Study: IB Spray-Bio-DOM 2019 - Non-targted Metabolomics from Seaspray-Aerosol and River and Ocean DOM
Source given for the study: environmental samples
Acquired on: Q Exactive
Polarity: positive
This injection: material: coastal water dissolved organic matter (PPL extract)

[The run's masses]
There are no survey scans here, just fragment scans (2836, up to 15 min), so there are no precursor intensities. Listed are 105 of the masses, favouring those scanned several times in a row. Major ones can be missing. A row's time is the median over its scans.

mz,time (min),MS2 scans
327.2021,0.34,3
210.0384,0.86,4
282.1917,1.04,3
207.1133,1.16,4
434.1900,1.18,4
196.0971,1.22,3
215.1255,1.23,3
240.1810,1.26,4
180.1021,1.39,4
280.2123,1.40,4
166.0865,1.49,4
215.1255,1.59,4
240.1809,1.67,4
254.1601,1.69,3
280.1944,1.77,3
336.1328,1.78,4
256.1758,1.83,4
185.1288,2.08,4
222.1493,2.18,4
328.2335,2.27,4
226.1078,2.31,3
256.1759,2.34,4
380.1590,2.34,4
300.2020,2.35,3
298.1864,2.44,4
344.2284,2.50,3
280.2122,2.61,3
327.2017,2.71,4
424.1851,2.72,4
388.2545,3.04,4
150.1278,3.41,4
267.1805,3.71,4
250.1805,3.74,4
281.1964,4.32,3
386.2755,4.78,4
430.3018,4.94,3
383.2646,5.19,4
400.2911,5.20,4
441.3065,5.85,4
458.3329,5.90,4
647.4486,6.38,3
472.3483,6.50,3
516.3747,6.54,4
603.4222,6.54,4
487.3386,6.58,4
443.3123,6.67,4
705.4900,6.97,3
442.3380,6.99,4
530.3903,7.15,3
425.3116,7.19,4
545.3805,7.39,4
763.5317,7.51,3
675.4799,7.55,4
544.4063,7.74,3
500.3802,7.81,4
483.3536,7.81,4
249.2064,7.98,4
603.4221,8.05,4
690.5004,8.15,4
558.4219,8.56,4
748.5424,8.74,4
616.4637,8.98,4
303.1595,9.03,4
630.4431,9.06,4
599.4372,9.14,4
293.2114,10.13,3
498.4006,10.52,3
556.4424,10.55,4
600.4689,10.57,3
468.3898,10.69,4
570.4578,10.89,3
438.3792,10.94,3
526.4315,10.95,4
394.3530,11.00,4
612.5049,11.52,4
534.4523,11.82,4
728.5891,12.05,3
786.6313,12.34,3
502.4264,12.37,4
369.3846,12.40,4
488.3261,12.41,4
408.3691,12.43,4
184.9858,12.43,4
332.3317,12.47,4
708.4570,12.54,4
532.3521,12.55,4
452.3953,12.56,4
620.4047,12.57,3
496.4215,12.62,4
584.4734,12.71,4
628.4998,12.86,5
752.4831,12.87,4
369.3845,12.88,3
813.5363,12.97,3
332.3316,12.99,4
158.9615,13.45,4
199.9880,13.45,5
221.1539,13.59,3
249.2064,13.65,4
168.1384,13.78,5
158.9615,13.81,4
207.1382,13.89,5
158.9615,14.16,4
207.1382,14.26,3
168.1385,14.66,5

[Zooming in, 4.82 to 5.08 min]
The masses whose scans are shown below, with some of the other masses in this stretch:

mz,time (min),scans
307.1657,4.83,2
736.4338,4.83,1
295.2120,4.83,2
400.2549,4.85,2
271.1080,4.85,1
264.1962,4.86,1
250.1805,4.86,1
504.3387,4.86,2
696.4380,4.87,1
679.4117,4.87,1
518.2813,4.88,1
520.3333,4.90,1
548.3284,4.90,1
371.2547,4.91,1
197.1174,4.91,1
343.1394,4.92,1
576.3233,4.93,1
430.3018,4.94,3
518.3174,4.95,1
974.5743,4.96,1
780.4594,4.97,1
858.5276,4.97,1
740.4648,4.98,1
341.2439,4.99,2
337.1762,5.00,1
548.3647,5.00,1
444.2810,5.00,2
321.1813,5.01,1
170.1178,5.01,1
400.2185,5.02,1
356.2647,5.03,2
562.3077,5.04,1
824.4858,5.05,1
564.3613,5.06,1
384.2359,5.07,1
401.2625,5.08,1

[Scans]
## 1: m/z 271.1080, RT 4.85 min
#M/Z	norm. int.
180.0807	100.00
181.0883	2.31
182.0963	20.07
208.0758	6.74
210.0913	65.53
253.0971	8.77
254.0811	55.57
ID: [M+H]+ of 10,11-Dihydro-10,11-dihydroxycarbamazepine (C15H14N2O3); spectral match. NC(=O)N1c2ccccc2C(O)C(O)c2ccccc21.
Peak assignments: 254.0811 C15H12NO3+ loss of NH3; 253.0971 C15H13N2O2+ loss of H2O; 210.0913 C14H12NO+ loss of CH3NO2; 208.0758 C14H10NO+ loss of CH5NO2; 182.0963 C13H12N+ loss of C2H3NO3; 180.0807 C13H10N+ loss of C2H5NO3

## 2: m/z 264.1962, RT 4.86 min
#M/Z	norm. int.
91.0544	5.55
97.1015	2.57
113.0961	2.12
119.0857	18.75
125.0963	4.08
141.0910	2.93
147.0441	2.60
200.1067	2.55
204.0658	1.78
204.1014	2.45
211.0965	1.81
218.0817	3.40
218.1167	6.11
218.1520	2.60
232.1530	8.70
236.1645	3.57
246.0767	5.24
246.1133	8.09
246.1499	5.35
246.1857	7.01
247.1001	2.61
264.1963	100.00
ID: Ion formula C16H26NO2+; adduct and structure open.

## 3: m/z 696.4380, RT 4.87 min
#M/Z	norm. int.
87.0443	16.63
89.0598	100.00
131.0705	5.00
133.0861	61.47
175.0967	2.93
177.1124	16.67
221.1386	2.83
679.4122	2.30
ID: [M+NH4]+ of C30H62O16, probably HO-PEG15-OH, OCCOCCOCCOCCOCCOCCOCCOCCOCCOCCOCCOCCOCCOCCOCCO.
Structure candidates for C30H62O16 [M+NH4]+, most likely first: 89% HO-PEG15-OH, OCCOCCOCCOCCOCCOCCOCCOCCOCCOCCOCCOCCOCCOCCOCCO; 11% not listed
Peak assignments: 177.1124 C8H17O4+ (piece *CCOCCOCCOCCO); 131.0705 C6H11O3+; 89.0598 C4H9O2+ (piece *CCOCCO); 87.0443 C4H7O2+

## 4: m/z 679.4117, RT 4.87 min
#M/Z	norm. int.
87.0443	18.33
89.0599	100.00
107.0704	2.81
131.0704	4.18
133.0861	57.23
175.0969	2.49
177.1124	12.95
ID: Elutes with scan 3, and the two masses fit one molecule, C30H62O16, as [M+NH4]+ there and [M+H]+ here. [M+H]+ of C30H62O16, probably HO-PEG15-OH, OCCOCCOCCOCCOCCOCCOCCOCCOCCOCCOCCOCCOCCOCCOCCO.
Structure candidates for C30H62O16 [M+H]+, most likely first: 86% HO-PEG15-OH, OCCOCCOCCOCCOCCOCCOCCOCCOCCOCCOCCOCCOCCOCCOCCO; 14% not listed
Peak assignments: 177.1124 C8H17O4+ (piece *CCOCCOCCOCCO); 131.0704 C6H11O3+; 89.0599 C4H9O2+ (piece *CCOCCO); 87.0443 C4H7O2+

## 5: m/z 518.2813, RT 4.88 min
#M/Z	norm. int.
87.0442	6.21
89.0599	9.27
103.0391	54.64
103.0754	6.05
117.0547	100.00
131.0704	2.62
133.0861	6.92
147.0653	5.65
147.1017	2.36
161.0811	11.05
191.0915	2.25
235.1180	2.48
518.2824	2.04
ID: Tentatively COC(=O)COCCOCCOCCOCCOCCOCCOCCOCCOCC(=O)O (C21H40O13, [M+NH4]+).
Structure candidates for C21H40O13 [M+NH4]+, most likely first: 67% COC(=O)COCCOCCOCCOCCOCCOCCOCCOCCOCC(=O)O; 33% not listed
Peak assignments: 518.2824 C21H44NO13+ (precursor); 161.0811 C7H13O4+; 147.0653 C6H11O4+; 117.0547 C5H9O3+; 103.0754 C5H11O2+; 103.0391 C4H7O3+; 89.0599 C4H9O2+; 87.0442 C4H7O2+

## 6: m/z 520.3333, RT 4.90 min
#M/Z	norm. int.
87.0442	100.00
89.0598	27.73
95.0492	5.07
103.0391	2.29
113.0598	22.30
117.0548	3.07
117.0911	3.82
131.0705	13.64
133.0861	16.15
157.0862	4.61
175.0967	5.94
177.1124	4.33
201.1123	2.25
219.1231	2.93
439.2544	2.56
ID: [M+NH4]+ of C22H46O12, probably undecaethylene glycol, OCCOCCOCCOCCOCCOCCOCCOCCOCCOCCOCCO. Class: Organooxygen compounds.
Structure candidates for C22H46O12 [M+NH4]+, most likely first: 71% undecaethylene glycol, OCCOCCOCCOCCOCCOCCOCCOCCOCCOCCOCCO; 29% not listed
Peak assignments: 177.1124 C8H17O4+ (piece *CCOCCOCCOCCO); 175.0967 C8H15O4+; 157.0862 C8H13O3+; 131.0705 C6H11O3+; 113.0598 C6H9O2+; 95.0492 C6H7O+; 89.0598 C4H9O2+ (piece *CCOCCO); 87.0442 C4H7O2+

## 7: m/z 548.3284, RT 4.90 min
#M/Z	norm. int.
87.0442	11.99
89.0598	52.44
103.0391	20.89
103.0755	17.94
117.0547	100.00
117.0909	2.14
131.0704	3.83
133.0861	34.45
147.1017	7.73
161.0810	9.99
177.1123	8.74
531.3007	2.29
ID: [M+NH4]+ of C23H46O13, probably COC(=O)COCCOCCOCCOCCOCCOCCOCCOCCOCCOCCO. Class: Carboxylic acids and derivatives.
Structure candidates for C23H46O13 [M+NH4]+, most likely first: 72% COC(=O)COCCOCCOCCOCCOCCOCCOCCOCCOCCOCCO; 4% O=C(O)CCOCCOCCOCCOCCOCCOCCOCCOCCOCCOCCO; 24% not listed
Peak assignments: 177.1123 C8H17O4+ (piece *CCOCCOCCOCCO); 161.0810 C7H13O4+; 147.1017 C7H15O3+; 117.0547 C5H9O3+; 103.0755 C5H11O2+; 103.0391 C4H7O3+; 89.0598 C4H9O2+ (piece *CCOCCO); 87.0442 C4H7O2+

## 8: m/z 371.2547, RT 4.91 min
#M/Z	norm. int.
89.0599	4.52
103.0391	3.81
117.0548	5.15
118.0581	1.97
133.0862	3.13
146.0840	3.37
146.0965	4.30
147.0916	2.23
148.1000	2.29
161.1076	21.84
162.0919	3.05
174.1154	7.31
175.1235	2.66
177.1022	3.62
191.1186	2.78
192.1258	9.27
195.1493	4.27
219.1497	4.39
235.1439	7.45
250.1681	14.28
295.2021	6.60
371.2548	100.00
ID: Candidate ion formulas, none certain: C19H35N2O5+ 0.60. The first would be C19H34N2O5 as [M+H]+. Assuming C19H35N2O5+: fragments: 295.2021 C16H27N2O3+, 195.1493 C11H19N2O+, 191.1186 C11H15N2O+, 177.1022 C10H13N2O+, 175.1235 C11H15N2+, 162.0919 C10H12NO+, 161.1076 C10H13N2+, 147.0916 C9H11N2+, 146.0965 C10H12N+, 117.0548 C5H9O3+, 103.0391 C4H7O3+.

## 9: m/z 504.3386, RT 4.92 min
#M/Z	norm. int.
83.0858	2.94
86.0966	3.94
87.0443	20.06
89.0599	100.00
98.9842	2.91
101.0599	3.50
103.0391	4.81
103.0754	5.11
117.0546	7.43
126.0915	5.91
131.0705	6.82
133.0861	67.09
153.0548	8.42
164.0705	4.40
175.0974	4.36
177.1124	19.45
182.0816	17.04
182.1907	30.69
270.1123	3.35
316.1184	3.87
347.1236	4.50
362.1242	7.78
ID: Ion formula C22H50NO11+; adduct and structure open. Class: Organooxygen compounds.
Peak assignments: 182.1907 C12H24N+; 182.0816 C9H12NO3+; 177.1124 C8H17O4+; 175.0974 C8H15O4+; 164.0705 C9H10NO2+; 153.0548 C8H9O3+; 131.0705 C6H11O3+; 117.0546 C5H9O3+; 103.0754 C5H11O2+; 103.0391 C4H7O3+; 89.0599 C4H9O2+; 87.0443 C4H7O2+

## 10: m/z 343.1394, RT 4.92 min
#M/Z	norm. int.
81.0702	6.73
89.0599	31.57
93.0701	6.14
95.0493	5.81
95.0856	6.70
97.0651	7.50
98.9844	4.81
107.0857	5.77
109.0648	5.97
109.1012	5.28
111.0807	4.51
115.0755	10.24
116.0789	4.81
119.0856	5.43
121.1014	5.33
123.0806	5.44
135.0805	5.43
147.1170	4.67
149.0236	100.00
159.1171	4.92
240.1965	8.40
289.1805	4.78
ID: Tentative composition C16H23O8+.
Peak assignments: 159.1171 C12H15+ loss of C4H8O8; 149.0236 C8H5O3+ loss of C8H18O5; 147.1170 C11H15+ loss of C5H8O8; 135.0805 C9H11O+; 123.0806 C8H11O+; 121.1014 C9H13+; 119.0856 C9H11+; 115.0755 C6H11O2+; 111.0807 C7H11O+; 109.1012 C8H13+; 109.0648 C7H9O+; 107.0857 C8H11+; 97.0651 C6H9O+; 95.0856 C7H11+; 95.0493 C6H7O+; 93.0701 C7H9+; 89.0599 C4H9O2+; 81.0702 C6H9+

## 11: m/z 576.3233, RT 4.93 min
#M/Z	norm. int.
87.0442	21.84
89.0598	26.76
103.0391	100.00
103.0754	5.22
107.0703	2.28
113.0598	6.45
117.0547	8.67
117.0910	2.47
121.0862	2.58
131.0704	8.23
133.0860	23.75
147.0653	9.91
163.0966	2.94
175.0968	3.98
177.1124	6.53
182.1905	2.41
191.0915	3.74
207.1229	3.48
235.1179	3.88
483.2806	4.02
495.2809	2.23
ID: C24H50NO14+; most likely C24H46O14 as [M+NH4]+. No structure assigned.
Structure candidates for C24H46O14 [M+NH4]+, most likely first: 27% COC(=O)CCOCCOCCOCCOCCOCCOCCOCCOCCOCCOCC(=O)O; 14% O=CCOCCOCCOCCOCCOCCOCCOCCOCCOCCOCCOCC(=O)O; 14% CC(=O)OCCOCCOCCOCCOCCOCCOCCOCCOCCOCCOCC(=O)O; 4% COC(=O)COCCOCCOCCOCCOCCOCCOCCOCCOCCOCC(=O)OC; 41% not listed
Peak assignments: 483.2806 C22H43O11+ loss of C2H7NO3; 177.1124 C8H17O4+; 147.0653 C6H11O4+; 131.0704 C6H11O3+; 117.0547 C5H9O3+; 113.0598 C6H9O2+; 103.0754 C5H11O2+; 103.0391 C4H7O3+; 89.0598 C4H9O2+; 87.0442 C4H7O2+

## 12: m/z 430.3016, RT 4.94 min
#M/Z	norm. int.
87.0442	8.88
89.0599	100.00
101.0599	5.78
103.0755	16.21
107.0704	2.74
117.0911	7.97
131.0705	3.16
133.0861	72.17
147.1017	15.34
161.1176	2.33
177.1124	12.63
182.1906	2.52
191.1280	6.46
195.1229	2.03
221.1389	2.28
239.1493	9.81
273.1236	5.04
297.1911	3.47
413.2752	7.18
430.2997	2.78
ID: C19H44NO9+; most likely C19H40O9 as [M+NH4]+. No structure assigned.
Peak assignments: 430.2997 C19H44NO9+ (precursor); 413.2752 C19H41O9+ loss of NH3; 239.1493 C10H23O6+ loss of C9H21NO3; 191.1280 C9H19O4+; 177.1124 C8H17O4+; 147.1017 C7H15O3+; 117.0911 C6H13O2+; 103.0755 C5H11O2+; 101.0599 C5H9O2+; 89.0599 C4H9O2+; 87.0442 C4H7O2+

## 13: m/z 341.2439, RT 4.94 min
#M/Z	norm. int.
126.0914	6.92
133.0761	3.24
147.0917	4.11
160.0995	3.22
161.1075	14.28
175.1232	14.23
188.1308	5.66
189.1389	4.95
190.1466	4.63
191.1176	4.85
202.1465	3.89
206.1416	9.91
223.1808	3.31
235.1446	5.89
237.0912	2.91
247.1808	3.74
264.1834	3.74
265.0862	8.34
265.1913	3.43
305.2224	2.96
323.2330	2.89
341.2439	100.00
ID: Tentatively CC(O)CN(CC(C)O)c1cccc(N(CC(C)O)CC(C)O)c1 or a related isomer (C18H32N2O4, [M+H]+).
Structure candidates for C18H32N2O4 [M+H]+, most likely first: 29% CC(O)CN(CC(C)O)c1cccc(N(CC(C)O)CC(C)O)c1; 5% CC(O)CN(CC(C)O)c1ccc(N(CC(C)O)CC(C)O)cc1; 66% not listed
Peak assignments: 341.2439 C18H33N2O4+ (precursor); 323.2330 C18H31N2O3+ loss of H2O; 305.2224 C18H29N2O2+ loss of 2 H2O; 265.1913 C15H25N2O2+ loss of C3H8O2; 264.1834 C15H24N2O2+•; 247.1808 C15H23N2O+; 223.1808 C13H23N2O+ loss of C5H10O3; 206.1416 C12H18N2O+•; 190.1466 C12H18N2+•; 175.1232 C11H15N2+; 161.1075 C10H13N2+; 160.0995 C10H12N2+•; 147.0917 C9H11N2+; 126.0914 C7H12NO+

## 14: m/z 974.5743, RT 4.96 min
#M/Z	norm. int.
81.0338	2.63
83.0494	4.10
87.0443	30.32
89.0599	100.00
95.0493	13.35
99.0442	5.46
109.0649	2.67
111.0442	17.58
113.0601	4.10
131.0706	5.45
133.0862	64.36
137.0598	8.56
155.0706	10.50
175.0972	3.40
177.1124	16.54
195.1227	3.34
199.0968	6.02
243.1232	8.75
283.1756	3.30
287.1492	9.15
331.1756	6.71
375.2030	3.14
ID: Low-mass fragments fit 155.0706 C8H11O3+, 137.0598 C8H9O2+, 131.0706 C6H11O3+, 111.0442 C6H7O2+, 99.0442 C5H7O2+, 95.0493 C6H7O+, 89.0599 C4H9O2+, 87.0443 C4H7O2+. Possible markers: 89.0599 (polyethylene glycol unit).

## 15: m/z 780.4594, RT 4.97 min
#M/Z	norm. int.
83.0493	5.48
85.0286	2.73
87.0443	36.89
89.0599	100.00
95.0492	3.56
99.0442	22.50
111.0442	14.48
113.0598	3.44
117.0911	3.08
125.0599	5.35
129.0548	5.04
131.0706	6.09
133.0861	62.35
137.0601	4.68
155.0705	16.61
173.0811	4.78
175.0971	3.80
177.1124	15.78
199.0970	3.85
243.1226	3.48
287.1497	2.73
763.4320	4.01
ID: Low-mass fragments fit 155.0705 C8H11O3+, 131.0706 C6H11O3+, 129.0548 C6H9O3+, 125.0599 C7H9O2+, 111.0442 C6H7O2+, 99.0442 C5H7O2+, 89.0599 C4H9O2+, 87.0443 C4H7O2+, 83.0493 C5H7O+. Possible markers: 89.0599 (polyethylene glycol unit).

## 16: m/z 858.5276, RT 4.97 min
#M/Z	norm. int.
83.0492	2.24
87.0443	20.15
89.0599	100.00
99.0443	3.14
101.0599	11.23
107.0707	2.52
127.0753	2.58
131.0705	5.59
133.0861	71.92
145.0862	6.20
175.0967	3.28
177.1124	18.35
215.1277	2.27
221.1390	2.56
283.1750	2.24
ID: Tentative composition C37H80NO20+.
Peak assignments: 177.1124 C8H17O4+; 145.0862 C7H13O3+; 131.0705 C6H11O3+; 101.0599 C5H9O2+; 89.0599 C4H9O2+; 87.0443 C4H7O2+

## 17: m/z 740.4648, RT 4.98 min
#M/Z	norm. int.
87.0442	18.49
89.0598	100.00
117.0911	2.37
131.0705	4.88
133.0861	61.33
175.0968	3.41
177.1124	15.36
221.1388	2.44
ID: [M+NH4]+ of C32H66O17, probably HO-PEG16-OH, OCCOCCOCCOCCOCCOCCOCCOCCOCCOCCOCCOCCOCCOCCOCCOCCO.
Structure candidates for C32H66O17 [M+NH4]+, most likely first: 84% HO-PEG16-OH, OCCOCCOCCOCCOCCOCCOCCOCCOCCOCCOCCOCCOCCOCCOCCOCCO; 16% not listed
Peak assignments: 177.1124 C8H17O4+ (piece *CCOCCOCCOCCO); 131.0705 C6H11O3+; 89.0598 C4H9O2+ (piece *CCOCCO); 87.0442 C4H7O2+

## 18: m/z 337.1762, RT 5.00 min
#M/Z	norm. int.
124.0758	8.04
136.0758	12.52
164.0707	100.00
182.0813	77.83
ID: C17H25N2O5+; most likely C17H24N2O5 as [M+H]+. No structure assigned. A better scan would help confirm this.
Peak assignments: 182.0813 C9H12NO3+ loss of C8H13NO2; 164.0707 C9H10NO2+ loss of C8H15NO3; 136.0758 C8H10NO+; 124.0758 C7H10NO+

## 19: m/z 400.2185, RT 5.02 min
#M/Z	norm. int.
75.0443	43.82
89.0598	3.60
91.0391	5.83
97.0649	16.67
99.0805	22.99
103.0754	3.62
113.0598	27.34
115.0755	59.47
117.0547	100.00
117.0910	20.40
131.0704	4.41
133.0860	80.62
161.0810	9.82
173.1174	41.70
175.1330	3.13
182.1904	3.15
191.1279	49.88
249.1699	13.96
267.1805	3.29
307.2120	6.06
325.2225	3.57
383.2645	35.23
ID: Tentative composition C16H34NO10+.
Peak assignments: 307.2120 C15H31O6+ loss of CH3NO4; 249.1699 C12H25O5+ loss of C4H9NO5; 191.1279 C9H19O4+; 173.1174 C9H17O3+; 161.0810 C7H13O4+; 131.0704 C6H11O3+; 117.0910 C6H13O2+; 117.0547 C5H9O3+; 115.0755 C6H11O2+; 113.0598 C6H9O2+; 99.0805 C6H11O+; 97.0649 C6H9O+; 91.0391 C3H7O3+; 75.0443 C3H7O2+

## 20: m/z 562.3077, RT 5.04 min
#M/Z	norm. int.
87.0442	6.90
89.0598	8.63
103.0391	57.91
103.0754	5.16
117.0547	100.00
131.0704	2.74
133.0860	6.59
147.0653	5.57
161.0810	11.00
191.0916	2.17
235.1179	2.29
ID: Tentatively COC(=O)COCCOCCOCCOCCOCCOCCOCCOCCOCCOCC(=O)O (C23H44O14, [M+NH4]+).
Structure candidates for C23H44O14 [M+NH4]+, most likely first: 63% COC(=O)COCCOCCOCCOCCOCCOCCOCCOCCOCCOCC(=O)O; 37% not listed
Peak assignments: 161.0810 C7H13O4+; 147.0653 C6H11O4+; 117.0547 C5H9O3+; 103.0754 C5H11O2+; 103.0391 C4H7O3+; 89.0598 C4H9O2+; 87.0442 C4H7O2+

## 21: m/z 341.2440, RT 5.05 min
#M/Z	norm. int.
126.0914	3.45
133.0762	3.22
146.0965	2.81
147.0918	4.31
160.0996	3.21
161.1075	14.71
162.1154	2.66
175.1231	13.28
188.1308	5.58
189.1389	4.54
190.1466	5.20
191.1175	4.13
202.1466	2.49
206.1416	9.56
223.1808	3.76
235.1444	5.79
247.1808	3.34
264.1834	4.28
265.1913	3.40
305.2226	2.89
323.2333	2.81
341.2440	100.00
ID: Tentatively CC(O)CN(CC(C)O)c1cccc(N(CC(C)O)CC(C)O)c1 or a related isomer (C18H32N2O4, [M+H]+).
Structure candidates for C18H32N2O4 [M+H]+, most likely first: 29% CC(O)CN(CC(C)O)c1cccc(N(CC(C)O)CC(C)O)c1; 5% CC(O)CN(CC(C)O)c1ccc(N(CC(C)O)CC(C)O)cc1; 66% not listed
Peak assignments: 341.2440 C18H33N2O4+ (precursor); 323.2333 C18H31N2O3+ loss of H2O; 305.2226 C18H29N2O2+ loss of 2 H2O; 265.1913 C15H25N2O2+ loss of C3H8O2; 264.1834 C15H24N2O2+•; 247.1808 C15H23N2O+; 223.1808 C13H23N2O+ loss of C5H10O3; 206.1416 C12H18N2O+•; 190.1466 C12H18N2+•; 175.1231 C11H15N2+; 162.1154 C10H14N2+•; 161.1075 C10H13N2+; 160.0996 C10H12N2+•; 147.0918 C9H11N2+; 146.0965 C10H12N+; 126.0914 C7H12NO+

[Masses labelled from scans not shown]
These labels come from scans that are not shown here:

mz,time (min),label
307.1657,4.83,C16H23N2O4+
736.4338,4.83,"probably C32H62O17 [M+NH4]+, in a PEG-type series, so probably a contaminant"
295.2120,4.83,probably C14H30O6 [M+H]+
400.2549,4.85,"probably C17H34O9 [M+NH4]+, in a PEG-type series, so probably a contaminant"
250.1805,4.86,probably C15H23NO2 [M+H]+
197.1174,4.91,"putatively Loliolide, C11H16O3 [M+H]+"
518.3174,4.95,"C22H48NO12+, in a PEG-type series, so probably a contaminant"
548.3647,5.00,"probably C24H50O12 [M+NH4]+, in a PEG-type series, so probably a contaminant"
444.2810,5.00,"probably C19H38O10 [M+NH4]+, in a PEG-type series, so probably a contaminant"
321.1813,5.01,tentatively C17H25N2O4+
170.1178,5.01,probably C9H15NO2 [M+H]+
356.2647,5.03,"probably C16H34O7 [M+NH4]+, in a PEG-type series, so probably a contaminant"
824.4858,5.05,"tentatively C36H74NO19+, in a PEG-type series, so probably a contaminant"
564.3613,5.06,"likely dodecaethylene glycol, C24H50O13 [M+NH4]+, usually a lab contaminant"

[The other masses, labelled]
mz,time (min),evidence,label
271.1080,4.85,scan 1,"putatively 10,11-Dihydro-10,11-dihydroxycarbamazepine, C15H14N2O3 [M+H]+"
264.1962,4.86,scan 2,probably C16H26NO2+
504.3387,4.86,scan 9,"C22H50NO11+, in a PEG-type series, so probably a contaminant"
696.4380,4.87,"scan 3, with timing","probably [M+NH4]+ of the molecule that gives 679.4117 (likely HO-PEG15-OH), usually a lab contaminant"
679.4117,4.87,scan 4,"likely HO-PEG15-OH, C30H62O16 [M+H]+, usually a lab contaminant"
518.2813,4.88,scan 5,"tentatively COC(=O)COCCOCCOCCOCCOCCOCCOCCOCCOCC(=O)O, C21H40O13 [M+NH4]+, usually a lab contaminant"
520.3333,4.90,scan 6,"likely undecaethylene glycol, C22H46O12 [M+NH4]+, usually a lab contaminant"
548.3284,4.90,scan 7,"likely COC(=O)COCCOCCOCCOCCOCCOCCOCCOCCOCCOCCO, C23H46O13 [M+NH4]+, usually a lab contaminant"
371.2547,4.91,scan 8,unlabelled
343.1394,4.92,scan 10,tentatively C16H23O8+
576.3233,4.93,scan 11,probably C24H46O14 [M+NH4]+
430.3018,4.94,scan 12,"probably C19H40O9 [M+NH4]+, in a PEG-type series, so probably a contaminant"
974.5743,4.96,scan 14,unlabelled
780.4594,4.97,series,"likely a PEG-type polymer or detergent, one of a series with steps of C2H4O"
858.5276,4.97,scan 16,tentatively C37H80NO20+
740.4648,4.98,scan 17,"likely HO-PEG16-OH, C32H66O17 [M+NH4]+, usually a lab contaminant"
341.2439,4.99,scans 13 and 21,"tentatively CC(O)CN(CC(C)O)c1cccc(N(CC(C)O)CC(C)O)c1 or an isomer, C18H32N2O4 [M+H]+"
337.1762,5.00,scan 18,probably C17H24N2O5 [M+H]+
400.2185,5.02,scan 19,tentatively C16H34NO10+
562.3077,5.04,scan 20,"tentatively COC(=O)COCCOCCOCCOCCOCCOCCOCCOCCOCCOCC(=O)O, C23H44O14 [M+NH4]+, usually a lab contaminant"
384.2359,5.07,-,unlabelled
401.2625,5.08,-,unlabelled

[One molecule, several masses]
- At 4.87 min, 2 masses probably come from one molecule, likely HO-PEG15-OH (C30H62O16), usually a lab contaminant: 679.4117 [M+H]+ and 696.4380 [M+NH4]+.